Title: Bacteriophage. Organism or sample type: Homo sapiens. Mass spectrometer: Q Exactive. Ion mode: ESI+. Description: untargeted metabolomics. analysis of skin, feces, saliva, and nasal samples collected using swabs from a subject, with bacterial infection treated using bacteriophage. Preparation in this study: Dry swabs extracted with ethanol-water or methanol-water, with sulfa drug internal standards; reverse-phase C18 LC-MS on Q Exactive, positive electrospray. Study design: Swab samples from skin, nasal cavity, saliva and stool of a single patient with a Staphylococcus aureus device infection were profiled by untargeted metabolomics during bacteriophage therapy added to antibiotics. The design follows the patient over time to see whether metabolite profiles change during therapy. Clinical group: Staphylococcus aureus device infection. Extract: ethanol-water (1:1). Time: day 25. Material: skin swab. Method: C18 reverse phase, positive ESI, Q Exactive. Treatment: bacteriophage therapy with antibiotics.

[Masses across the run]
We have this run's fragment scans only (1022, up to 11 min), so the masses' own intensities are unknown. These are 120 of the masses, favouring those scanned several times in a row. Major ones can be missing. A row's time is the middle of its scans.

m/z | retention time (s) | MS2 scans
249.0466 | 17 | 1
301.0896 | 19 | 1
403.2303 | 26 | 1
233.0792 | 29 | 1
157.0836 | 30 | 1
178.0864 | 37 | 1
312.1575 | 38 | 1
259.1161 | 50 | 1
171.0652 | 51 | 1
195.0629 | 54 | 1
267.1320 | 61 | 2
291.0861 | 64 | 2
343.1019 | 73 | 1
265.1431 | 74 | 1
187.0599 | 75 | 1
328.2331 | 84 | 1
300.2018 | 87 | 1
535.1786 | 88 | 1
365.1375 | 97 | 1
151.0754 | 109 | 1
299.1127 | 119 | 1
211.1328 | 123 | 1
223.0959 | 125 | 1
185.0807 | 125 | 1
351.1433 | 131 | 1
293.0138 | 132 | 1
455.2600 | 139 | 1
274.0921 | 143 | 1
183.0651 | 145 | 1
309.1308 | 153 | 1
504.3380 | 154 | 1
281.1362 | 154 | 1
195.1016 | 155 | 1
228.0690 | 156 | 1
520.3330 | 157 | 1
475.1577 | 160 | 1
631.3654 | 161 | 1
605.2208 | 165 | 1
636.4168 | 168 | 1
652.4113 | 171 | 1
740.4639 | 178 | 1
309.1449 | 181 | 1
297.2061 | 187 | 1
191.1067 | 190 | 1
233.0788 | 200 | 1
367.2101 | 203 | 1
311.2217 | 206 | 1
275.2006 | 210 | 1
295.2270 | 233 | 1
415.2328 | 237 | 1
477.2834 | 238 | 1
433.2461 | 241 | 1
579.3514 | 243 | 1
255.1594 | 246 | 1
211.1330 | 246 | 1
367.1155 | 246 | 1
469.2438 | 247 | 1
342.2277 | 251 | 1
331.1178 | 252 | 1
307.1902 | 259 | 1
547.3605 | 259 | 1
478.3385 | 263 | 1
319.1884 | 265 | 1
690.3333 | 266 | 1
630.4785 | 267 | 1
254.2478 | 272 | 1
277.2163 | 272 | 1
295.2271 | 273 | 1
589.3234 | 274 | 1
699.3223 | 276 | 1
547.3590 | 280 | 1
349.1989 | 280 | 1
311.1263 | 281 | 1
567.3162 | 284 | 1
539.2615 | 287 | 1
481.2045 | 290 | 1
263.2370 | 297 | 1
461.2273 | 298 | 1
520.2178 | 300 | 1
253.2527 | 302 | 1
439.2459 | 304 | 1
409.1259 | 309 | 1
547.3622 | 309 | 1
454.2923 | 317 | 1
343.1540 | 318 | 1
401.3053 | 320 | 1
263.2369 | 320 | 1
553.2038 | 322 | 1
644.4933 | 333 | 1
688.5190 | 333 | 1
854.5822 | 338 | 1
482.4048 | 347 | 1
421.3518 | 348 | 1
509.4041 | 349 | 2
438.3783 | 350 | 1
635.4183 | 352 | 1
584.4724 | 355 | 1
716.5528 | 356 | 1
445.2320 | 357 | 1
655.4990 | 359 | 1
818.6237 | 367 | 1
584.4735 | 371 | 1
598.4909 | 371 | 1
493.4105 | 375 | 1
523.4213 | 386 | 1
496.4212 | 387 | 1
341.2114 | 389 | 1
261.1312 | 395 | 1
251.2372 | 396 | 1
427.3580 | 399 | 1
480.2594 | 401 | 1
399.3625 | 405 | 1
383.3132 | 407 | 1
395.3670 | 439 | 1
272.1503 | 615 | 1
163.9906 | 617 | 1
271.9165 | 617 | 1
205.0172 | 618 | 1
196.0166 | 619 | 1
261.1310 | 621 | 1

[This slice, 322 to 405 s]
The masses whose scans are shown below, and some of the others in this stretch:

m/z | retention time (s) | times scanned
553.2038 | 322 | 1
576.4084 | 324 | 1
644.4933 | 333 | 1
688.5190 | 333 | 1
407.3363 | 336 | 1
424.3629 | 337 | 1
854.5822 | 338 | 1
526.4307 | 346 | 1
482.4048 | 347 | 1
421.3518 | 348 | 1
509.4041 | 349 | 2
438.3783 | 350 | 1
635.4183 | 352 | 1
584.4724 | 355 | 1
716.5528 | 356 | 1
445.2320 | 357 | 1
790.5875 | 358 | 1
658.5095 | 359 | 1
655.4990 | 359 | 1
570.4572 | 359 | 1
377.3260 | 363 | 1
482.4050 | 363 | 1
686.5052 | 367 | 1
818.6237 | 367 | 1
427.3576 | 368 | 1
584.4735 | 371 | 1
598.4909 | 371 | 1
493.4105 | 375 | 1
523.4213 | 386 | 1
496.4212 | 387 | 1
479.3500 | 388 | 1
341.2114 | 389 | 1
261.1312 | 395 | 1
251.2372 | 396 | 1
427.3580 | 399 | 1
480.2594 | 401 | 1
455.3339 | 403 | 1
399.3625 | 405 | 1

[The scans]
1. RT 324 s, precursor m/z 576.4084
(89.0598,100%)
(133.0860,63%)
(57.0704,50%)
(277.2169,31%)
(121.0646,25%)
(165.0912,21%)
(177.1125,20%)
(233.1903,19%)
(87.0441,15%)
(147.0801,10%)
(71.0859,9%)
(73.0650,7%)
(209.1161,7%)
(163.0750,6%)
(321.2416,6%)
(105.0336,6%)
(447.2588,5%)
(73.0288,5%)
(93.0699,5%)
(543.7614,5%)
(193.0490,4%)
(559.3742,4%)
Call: [M+NH4]+ of C30H54O9; best candidate, uncertain: Anapoe-X-114, CC(C)(C)CC(C)(C)c1ccc(OCCOCCOCCOCCOCCOCCOCCOCCO)cc1. Confidence 0.51.
Possible structures for C30H54O9 [M+NH4]+ (probability): Anapoe-X-114, CC(C)(C)CC(C)(C)c1ccc(OCCOCCOCCOCCOCCOCCOCCOCCO)cc1, p=0.51 | CCCCCCCCc1ccc(OCCOCCOCCOCCOCCOCCOCCOCCO)cc1, p=0.11 | other, p=0.38
Peak formulas, by exact mass: m/z 57.0704 C4H9+ | m/z 71.0859 C5H11+ | m/z 73.0288 C3H5O2+ | m/z 73.0650 C4H9O+ | m/z 87.0441 C4H7O2+ | m/z 89.0598 C4H9O2+ | m/z 93.0699 C7H9+ | m/z 105.0336 C7H5O+ | m/z 121.0646 C8H9O+ | m/z 133.0860 C6H13O3+ | m/z 147.0801 C10H11O+ | m/z 163.0750 C10H11O2+ | m/z 165.0912 C10H13O2+ | m/z 177.1125 C8H17O4+ | m/z 193.0490 C10H9O4+ | m/z 233.1903 C16H25O+ | m/z 277.2169 C18H29O2+ | m/z 447.2588 C22H39O9+

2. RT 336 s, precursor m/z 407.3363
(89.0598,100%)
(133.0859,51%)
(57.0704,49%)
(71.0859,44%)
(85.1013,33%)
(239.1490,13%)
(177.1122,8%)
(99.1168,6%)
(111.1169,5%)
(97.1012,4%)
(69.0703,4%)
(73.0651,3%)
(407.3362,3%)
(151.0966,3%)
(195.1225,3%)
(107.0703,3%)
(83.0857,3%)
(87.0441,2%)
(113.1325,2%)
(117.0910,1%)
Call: C22H46O6, seen as [M+H]+. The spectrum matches Laureth-5, C(CCCC)CCCCCCCOCCOCCOCCOCCOCCO (MSI level 2). Chain isomers are possible.
Peak formulas, by exact mass: m/z 57.0704 C4H9+ | m/z 69.0703 C5H9+ | m/z 71.0859 C5H11+ | m/z 73.0651 C4H9O+ | m/z 83.0857 C6H11+ | m/z 85.1013 C6H13+ | m/z 87.0441 C4H7O2+ | m/z 97.1012 C7H13+ | m/z 99.1168 C7H15+ | m/z 111.1169 C8H15+ | m/z 113.1325 C8H17+ | m/z 117.0910 C6H13O2+ | m/z 151.0966 C6H15O4+ | m/z 195.1225 C8H19O5+ | m/z 239.1490 C10H23O6+ | m/z 407.3362 precursor

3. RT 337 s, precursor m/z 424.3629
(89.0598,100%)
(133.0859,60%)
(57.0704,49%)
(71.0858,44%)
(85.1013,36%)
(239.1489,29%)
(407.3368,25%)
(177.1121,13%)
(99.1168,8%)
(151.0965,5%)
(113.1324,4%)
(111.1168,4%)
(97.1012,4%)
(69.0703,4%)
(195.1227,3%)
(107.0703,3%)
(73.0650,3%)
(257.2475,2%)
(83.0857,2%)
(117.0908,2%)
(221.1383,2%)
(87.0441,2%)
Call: Appears at about the same time as scan 2, and together they fit one molecule, C22H46O6, as [M+H]+ there and [M+NH4]+ here. Tentatively Laureth-5, CCCCCCCCCCCCOCCOCCOCCOCCOCCO or a related isomer (C22H46O6, [M+NH4]+). Confidence 0.69. Likely class: Organooxygen compounds.
Peak formulas, by exact mass: m/z 57.0704 C4H9+ | m/z 71.0858 C5H11+ | m/z 85.1013 C6H13+ | m/z 99.1168 C7H15+ | m/z 111.1168 C8H15+ | m/z 113.1324 C8H17+ | m/z 151.0965 C6H15O4+ | m/z 239.1489 C10H23O6+ | m/z 407.3368 C22H47O6+ (loss of NH3)

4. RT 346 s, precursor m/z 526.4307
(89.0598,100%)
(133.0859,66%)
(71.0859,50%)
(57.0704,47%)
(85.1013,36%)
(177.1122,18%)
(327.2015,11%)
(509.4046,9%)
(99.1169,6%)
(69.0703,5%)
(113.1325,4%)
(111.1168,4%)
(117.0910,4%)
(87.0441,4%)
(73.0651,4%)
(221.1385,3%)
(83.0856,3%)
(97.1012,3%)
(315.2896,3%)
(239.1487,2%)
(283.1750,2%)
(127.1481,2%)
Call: Tentatively CCCCCCCCCCCCCOCCOCCOCCOCCOCCOCCOCCO or a related isomer (C27H56O8, [M+NH4]+). Confidence 0.69. Likely class: Organooxygen compounds.
Peak formulas, by exact mass: m/z 57.0704 C4H9+ | m/z 69.0703 C5H9+ | m/z 71.0859 C5H11+ | m/z 85.1013 C6H13+ | m/z 99.1169 C7H15+ | m/z 111.1168 C8H15+ | m/z 113.1325 C8H17+ | m/z 117.0910 C6H13O2+ | m/z 327.2015 C14H31O8+ | m/z 509.4046 C27H57O8+ (loss of NH3)

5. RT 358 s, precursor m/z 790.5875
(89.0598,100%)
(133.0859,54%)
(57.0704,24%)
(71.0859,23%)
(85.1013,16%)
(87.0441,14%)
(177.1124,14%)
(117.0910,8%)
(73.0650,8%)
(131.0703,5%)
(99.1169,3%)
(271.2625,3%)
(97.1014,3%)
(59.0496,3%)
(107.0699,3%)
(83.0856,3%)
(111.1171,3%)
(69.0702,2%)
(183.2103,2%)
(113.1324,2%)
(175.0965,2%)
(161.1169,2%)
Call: Likely formula C39H80O14 ([M+NH4]+, ion C39H84NO14+). Confidence 0.90. Likely class: Organooxygen compounds.
Possible structures for C39H80O14 [M+NH4]+ (probability): CCCCCCCCCCCCCOCCOCCOCCOCCOCCOCCOCCOCCOCCOCCOCCOCCOCCO, p=0.26 | CC(C)CCCCCCCCCCOCCOCCOCCOCCOCCOCCOCCOCCOCCOCCOCCOCCOCCO, p=0.05 | other, p=0.69
Peak formulas, by exact mass: m/z 57.0704 C4H9+ | m/z 71.0859 C5H11+ | m/z 73.0650 C4H9O+ | m/z 85.1013 C6H13+ | m/z 87.0441 C4H7O2+ | m/z 89.0598 C4H9O2+ | m/z 117.0910 C6H13O2+ | m/z 131.0703 C6H11O3+ | m/z 133.0859 C6H13O3+ | m/z 177.1124 C8H17O4+

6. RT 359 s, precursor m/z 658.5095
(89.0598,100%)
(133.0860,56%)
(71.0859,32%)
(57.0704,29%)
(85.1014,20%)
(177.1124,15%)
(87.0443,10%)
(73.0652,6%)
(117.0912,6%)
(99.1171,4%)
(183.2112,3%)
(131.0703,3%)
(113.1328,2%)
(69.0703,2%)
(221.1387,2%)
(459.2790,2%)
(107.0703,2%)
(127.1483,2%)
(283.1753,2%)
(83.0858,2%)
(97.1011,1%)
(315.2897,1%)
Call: Tentatively C13-Alcohol-10-ethoxylate, CCCCCCCCCCCCCOCCOCCOCCOCCOCCOCCOCCOCCOCCOCCO or a related isomer (C33H68O11, [M+NH4]+). Confidence 0.53. Likely class: Organooxygen compounds.
Possible structures for C33H68O11 [M+NH4]+ (probability): C13-Alcohol-10-ethoxylate, CCCCCCCCCCCCCOCCOCCOCCOCCOCCOCCOCCOCCOCCOCCO, p=0.38 | CC(C)CCCCCCCCCCOCCOCCOCCOCCOCCOCCOCCOCCOCCOCCO, p=0.04 | other, p=0.58
Peak formulas, by exact mass: m/z 57.0704 C4H9+ | m/z 71.0859 C5H11+ | m/z 73.0652 C4H9O+ | m/z 85.1014 C6H13+ | m/z 87.0443 C4H7O2+ | m/z 89.0598 C4H9O2+ | m/z 99.1171 C7H15+ | m/z 117.0912 C6H13O2+ | m/z 133.0860 C6H13O3+ | m/z 177.1124 C8H17O4+

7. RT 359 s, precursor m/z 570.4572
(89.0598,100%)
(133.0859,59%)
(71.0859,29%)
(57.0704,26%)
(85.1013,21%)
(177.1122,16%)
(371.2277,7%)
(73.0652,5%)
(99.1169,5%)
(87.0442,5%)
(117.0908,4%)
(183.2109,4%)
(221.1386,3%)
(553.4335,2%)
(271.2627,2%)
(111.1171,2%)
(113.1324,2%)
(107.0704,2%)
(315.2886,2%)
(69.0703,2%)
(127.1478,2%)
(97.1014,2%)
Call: Tentatively CCCCCCCCCCCCCOCCOCCOCCOCCOCCOCCOCCOCCO or a related isomer (C29H60O9, [M+NH4]+). Confidence 0.52. Likely class: Organooxygen compounds.
Possible structures for C29H60O9 [M+NH4]+ (probability): CCCCCCCCCCCCCOCCOCCOCCOCCOCCOCCOCCOCCO, p=0.41 | CC(C)CCCCCCCCCCOCCOCCOCCOCCOCCOCCOCCOCCO, p=0.10 | other, p=0.49
Peak formulas, by exact mass: m/z 57.0704 C4H9+ | m/z 71.0859 C5H11+ | m/z 73.0652 C4H9O+ | m/z 85.1013 C6H13+ | m/z 87.0442 C4H7O2+ | m/z 89.0598 C4H9O2+ | m/z 99.1169 C7H15+ | m/z 117.0908 C6H13O2+ | m/z 133.0859 C6H13O3+ | m/z 177.1122 C8H17O4+ | m/z 371.2277 C16H35O9+

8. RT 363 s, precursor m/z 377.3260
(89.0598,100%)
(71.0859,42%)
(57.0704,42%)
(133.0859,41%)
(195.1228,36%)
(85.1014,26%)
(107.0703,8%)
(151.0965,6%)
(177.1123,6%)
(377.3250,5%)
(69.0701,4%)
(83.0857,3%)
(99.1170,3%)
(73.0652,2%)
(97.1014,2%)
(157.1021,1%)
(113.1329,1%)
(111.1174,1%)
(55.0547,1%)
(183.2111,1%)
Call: Tentatively 2-[2-[2-(2-tridecoxyethoxy)ethoxy]ethoxy]ethanol, CCCCCCCCCCCCCOCCOCCOCCOCCO or a related isomer (C21H44O5, [M+H]+). Confidence 0.58. Likely class: Organooxygen compounds.
Peak formulas, by exact mass: m/z 57.0704 C4H9+ | m/z 69.0701 C5H9+ | m/z 71.0859 C5H11+ | m/z 85.1014 C6H13+ | m/z 107.0703 C4H11O3+ | m/z 151.0965 C6H15O4+ | m/z 195.1228 C8H19O5+ | m/z 377.3250 precursor

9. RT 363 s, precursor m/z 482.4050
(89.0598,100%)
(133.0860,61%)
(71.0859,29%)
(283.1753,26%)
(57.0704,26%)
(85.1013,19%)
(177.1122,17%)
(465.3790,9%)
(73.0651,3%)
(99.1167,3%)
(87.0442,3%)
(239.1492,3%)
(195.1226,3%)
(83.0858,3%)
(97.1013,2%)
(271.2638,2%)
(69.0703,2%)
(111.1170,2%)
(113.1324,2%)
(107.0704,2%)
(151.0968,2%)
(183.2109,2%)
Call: Likely formula C25H52O7 ([M+NH4]+, ion C25H56NO7+). Confidence 0.88. Likely class: Organooxygen compounds.
Possible structures for C25H52O7 [M+NH4]+ (probability): CCCCCCCCCCCCCOCCOCCOCCOCCOCCOCCO, p=0.28 | CCCCCCCCCCCC(C)OCCOCCOCCOCCOCCOCCO (in silico), p=0.06 | other, p=0.66
Peak formulas, by exact mass: m/z 57.0704 C4H9+ | m/z 71.0859 C5H11+ | m/z 85.1013 C6H13+ | m/z 283.1753 C12H27O7+ | m/z 465.3790 C25H53O7+ (loss of NH3)

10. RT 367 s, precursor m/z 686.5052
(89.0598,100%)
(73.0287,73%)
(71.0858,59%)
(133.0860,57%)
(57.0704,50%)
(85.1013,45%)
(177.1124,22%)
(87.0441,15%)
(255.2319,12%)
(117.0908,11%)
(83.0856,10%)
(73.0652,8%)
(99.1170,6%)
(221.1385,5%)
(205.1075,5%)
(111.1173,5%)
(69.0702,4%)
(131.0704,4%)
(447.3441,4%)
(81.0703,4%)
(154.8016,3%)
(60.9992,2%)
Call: Likely formula C34H68O12 ([M+NH4]+, ion C34H72NO12+). Confidence 0.98. Likely class: Carboxylic acids and derivatives.
Possible structures for C34H68O12 [M+NH4]+ (probability): CCCCCCCCCCCCCOCCOCCOCCOCCOCCOCCOCCOCCOCCOCCC(=O)O, p=0.17 | CCCCCCCCCCCCCOCCOCCOCCOCCOCCOCCOCCOCCOCCOCCOC=O (in silico), p=0.12 | other, p=0.71
Peak formulas, by exact mass: m/z 57.0704 C4H9+ | m/z 69.0702 C5H9+ | m/z 71.0858 C5H11+ | m/z 73.0287 C3H5O2+ | m/z 73.0652 C4H9O+ | m/z 83.0856 C6H11+ | m/z 85.1013 C6H13+ | m/z 87.0441 C4H7O2+ | m/z 89.0598 C4H9O2+ | m/z 99.1170 C7H15+ | m/z 111.1173 C8H15+ | m/z 117.0908 C6H13O2+ | m/z 131.0704 C6H11O3+ | m/z 133.0860 C6H13O3+ | m/z 177.1124 C8H17O4+ | m/z 205.1075 C9H17O5+ | m/z 221.1385 C10H21O5+ | m/z 255.2319 C16H31O2+

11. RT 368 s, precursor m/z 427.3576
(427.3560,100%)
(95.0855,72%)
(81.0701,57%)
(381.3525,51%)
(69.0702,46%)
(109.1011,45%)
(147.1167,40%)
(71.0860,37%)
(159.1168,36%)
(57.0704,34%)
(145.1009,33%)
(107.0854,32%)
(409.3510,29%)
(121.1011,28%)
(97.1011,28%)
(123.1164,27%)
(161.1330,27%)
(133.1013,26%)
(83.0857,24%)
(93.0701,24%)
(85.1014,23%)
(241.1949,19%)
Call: Level 3: related to the [M+H-H2O]+ ion of 7alpha-Hydroxycholesterol, CC(C)CCCC(C)C1CCC2C3C(O)C=C4CC(O)CCC4(C)C3CCC12C, with +C2H2O (+42.0106 Da). Ion formula C29H47O2+. Treat the relationship as a lead only.
Peak formulas, by exact mass: m/z 57.0704 C4H9+ | m/z 69.0702 C5H9+ | m/z 71.0860 C5H11+ | m/z 81.0701 C6H9+ | m/z 83.0857 C6H11+ | m/z 93.0701 C7H9+ | m/z 95.0855 C7H11+ | m/z 97.1011 C7H13+ | m/z 107.0854 C8H11+ | m/z 109.1011 C8H13+ | m/z 121.1011 C9H13+ | m/z 123.1164 C9H15+ | m/z 133.1013 C10H13+ | m/z 145.1009 C11H13+ | m/z 147.1167 C11H15+ | m/z 159.1168 C12H15+ | m/z 161.1330 C12H17+ | m/z 241.1949 C18H25+ | m/z 427.3560 precursor

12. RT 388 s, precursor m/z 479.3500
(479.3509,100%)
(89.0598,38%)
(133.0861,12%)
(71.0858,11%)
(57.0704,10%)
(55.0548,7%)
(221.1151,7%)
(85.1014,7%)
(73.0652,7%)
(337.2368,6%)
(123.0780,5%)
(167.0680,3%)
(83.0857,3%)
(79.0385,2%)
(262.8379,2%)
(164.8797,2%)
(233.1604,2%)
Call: Ion formula C30H48NaO3+; adduct and structure open. Another ion of the same compound would help confirm this. Confidence 0.97.
Peak formulas, by exact mass: m/z 55.0548 C4H7+ | m/z 57.0704 C4H9+ | m/z 71.0858 C5H11+ | m/z 73.0652 C4H9O+ | m/z 79.0385 C2H7O3+ | m/z 83.0857 C6H11+ | m/z 85.1014 C6H13+ | m/z 123.0780 C6H12NaO+ | m/z 167.0680 C7H12NaO3+ | m/z 221.1151 C11H18NaO3+ | m/z 479.3509 precursor

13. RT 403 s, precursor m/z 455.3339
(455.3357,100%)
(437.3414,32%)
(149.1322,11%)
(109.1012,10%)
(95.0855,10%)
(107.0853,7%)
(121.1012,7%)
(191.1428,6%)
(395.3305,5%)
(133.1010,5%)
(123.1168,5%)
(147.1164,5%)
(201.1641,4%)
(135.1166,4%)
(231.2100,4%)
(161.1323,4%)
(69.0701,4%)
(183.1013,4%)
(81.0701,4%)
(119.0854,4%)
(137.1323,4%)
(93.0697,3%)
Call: Small ions: 161.1323 C12H17+, 149.1322 C11H17+, 137.1323 C10H17+, 135.1166 C10H15+, 133.1010 C10H13+, 123.1168 C9H15+, 121.1012 C9H13+, 119.0854 C9H11+, 109.1012 C8H13+, 107.0853 C8H11+, 95.0855 C7H11+, 93.0697 C7H9+, 81.0701 C6H9+, 69.0701 C5H9+.

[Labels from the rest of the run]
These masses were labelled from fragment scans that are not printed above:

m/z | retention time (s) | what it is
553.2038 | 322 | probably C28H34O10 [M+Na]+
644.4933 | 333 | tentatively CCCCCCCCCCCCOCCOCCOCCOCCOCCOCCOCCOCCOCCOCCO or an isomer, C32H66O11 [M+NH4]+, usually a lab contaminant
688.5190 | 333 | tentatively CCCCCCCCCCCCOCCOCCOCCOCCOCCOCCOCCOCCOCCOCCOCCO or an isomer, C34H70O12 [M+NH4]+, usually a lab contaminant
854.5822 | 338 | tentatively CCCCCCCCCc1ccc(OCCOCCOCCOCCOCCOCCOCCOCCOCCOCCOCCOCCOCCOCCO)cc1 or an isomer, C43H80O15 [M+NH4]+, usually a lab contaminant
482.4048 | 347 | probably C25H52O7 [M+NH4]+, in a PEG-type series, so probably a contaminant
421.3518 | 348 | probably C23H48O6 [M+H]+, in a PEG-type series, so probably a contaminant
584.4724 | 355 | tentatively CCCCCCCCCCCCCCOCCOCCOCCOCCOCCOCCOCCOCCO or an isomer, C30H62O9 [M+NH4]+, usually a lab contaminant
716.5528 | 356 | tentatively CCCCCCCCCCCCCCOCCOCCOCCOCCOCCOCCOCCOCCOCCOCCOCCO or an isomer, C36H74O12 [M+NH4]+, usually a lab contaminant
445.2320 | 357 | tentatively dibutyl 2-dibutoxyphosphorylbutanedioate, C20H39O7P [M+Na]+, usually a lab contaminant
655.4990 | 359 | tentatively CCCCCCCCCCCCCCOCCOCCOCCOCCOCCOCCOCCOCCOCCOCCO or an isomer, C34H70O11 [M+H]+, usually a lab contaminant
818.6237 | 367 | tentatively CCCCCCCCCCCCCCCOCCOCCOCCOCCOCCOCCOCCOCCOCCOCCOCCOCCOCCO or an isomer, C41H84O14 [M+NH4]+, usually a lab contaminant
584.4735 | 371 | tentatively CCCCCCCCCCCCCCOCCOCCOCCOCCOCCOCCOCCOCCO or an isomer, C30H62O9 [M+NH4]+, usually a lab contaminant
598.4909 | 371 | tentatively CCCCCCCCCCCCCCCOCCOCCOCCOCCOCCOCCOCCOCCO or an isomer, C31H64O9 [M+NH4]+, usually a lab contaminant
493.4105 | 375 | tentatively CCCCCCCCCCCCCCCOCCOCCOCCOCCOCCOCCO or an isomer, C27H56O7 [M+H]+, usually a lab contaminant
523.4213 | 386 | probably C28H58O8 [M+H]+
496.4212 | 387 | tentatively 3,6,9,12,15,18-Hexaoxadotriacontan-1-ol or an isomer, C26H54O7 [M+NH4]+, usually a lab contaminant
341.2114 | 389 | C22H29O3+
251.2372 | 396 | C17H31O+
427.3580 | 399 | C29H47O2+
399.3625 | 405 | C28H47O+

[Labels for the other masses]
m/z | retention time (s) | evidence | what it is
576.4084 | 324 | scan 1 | tentatively Anapoe-X-114, C30H54O9 [M+NH4]+, usually a lab contaminant
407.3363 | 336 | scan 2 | putatively Laureth-5 or an isomer, C22H46O6 [M+H]+, usually a lab contaminant
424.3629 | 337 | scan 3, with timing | probably [M+NH4]+ of the molecule that gives 407.3363 (putatively Laureth-5 or an isomer), usually a lab contaminant
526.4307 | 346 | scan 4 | tentatively CCCCCCCCCCCCCOCCOCCOCCOCCOCCOCCOCCO or an isomer, C27H56O8 [M+NH4]+, usually a lab contaminant
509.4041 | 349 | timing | probably [M+H]+ of the molecule that gives 526.4307 (tentatively CCCCCCCCCCCCCOCCOCCOCCOCCOCCOCCOCCO or an isomer), usually a lab contaminant
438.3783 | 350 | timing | probably [M+NH4]+ of the molecule that gives 421.3518 (C23H48O6), in a PEG-type series, so probably a contaminant
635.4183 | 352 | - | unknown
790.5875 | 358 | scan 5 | probably C39H80O14 [M+NH4]+
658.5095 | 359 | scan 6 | tentatively C13-Alcohol-10-ethoxylate or an isomer, C33H68O11 [M+NH4]+, usually a lab contaminant
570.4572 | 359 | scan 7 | tentatively CCCCCCCCCCCCCOCCOCCOCCOCCOCCOCCOCCOCCO or an isomer, C29H60O9 [M+NH4]+, usually a lab contaminant
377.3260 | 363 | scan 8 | tentatively 2-[2-[2-(2-tridecoxyethoxy)ethoxy]ethoxy]ethanol or an isomer, C21H44O5 [M+H]+, usually a lab contaminant
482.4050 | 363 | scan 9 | probably C25H52O7 [M+NH4]+, in a PEG-type series, so probably a contaminant
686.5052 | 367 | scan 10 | probably C34H68O12 [M+NH4]+
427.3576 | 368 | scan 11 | C29H47O2+
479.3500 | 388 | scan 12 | probably C30H48NaO3+
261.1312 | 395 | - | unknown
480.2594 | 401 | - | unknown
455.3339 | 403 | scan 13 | unknown

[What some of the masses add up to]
- At 336 s, 2 masses probably come from one molecule, putatively Laureth-5 or an isomer (C22H46O6), usually a lab contaminant: 407.3363 [M+H]+ and 424.3629 [M+NH4]+.
- At 346 s, 2 masses probably come from one molecule, tentatively CCCCCCCCCCCCCOCCOCCOCCOCCOCCOCCOCCO or an isomer (C27H56O8), usually a lab contaminant: 526.4307 [M+NH4]+ and 509.4041 [M+H]+.
- At 348 s, 2 masses probably come from one molecule, C23H48O6, in a PEG-type series, so probably a contaminant: 421.3518 [M+H]+ and 438.3783 [M+NH4]+.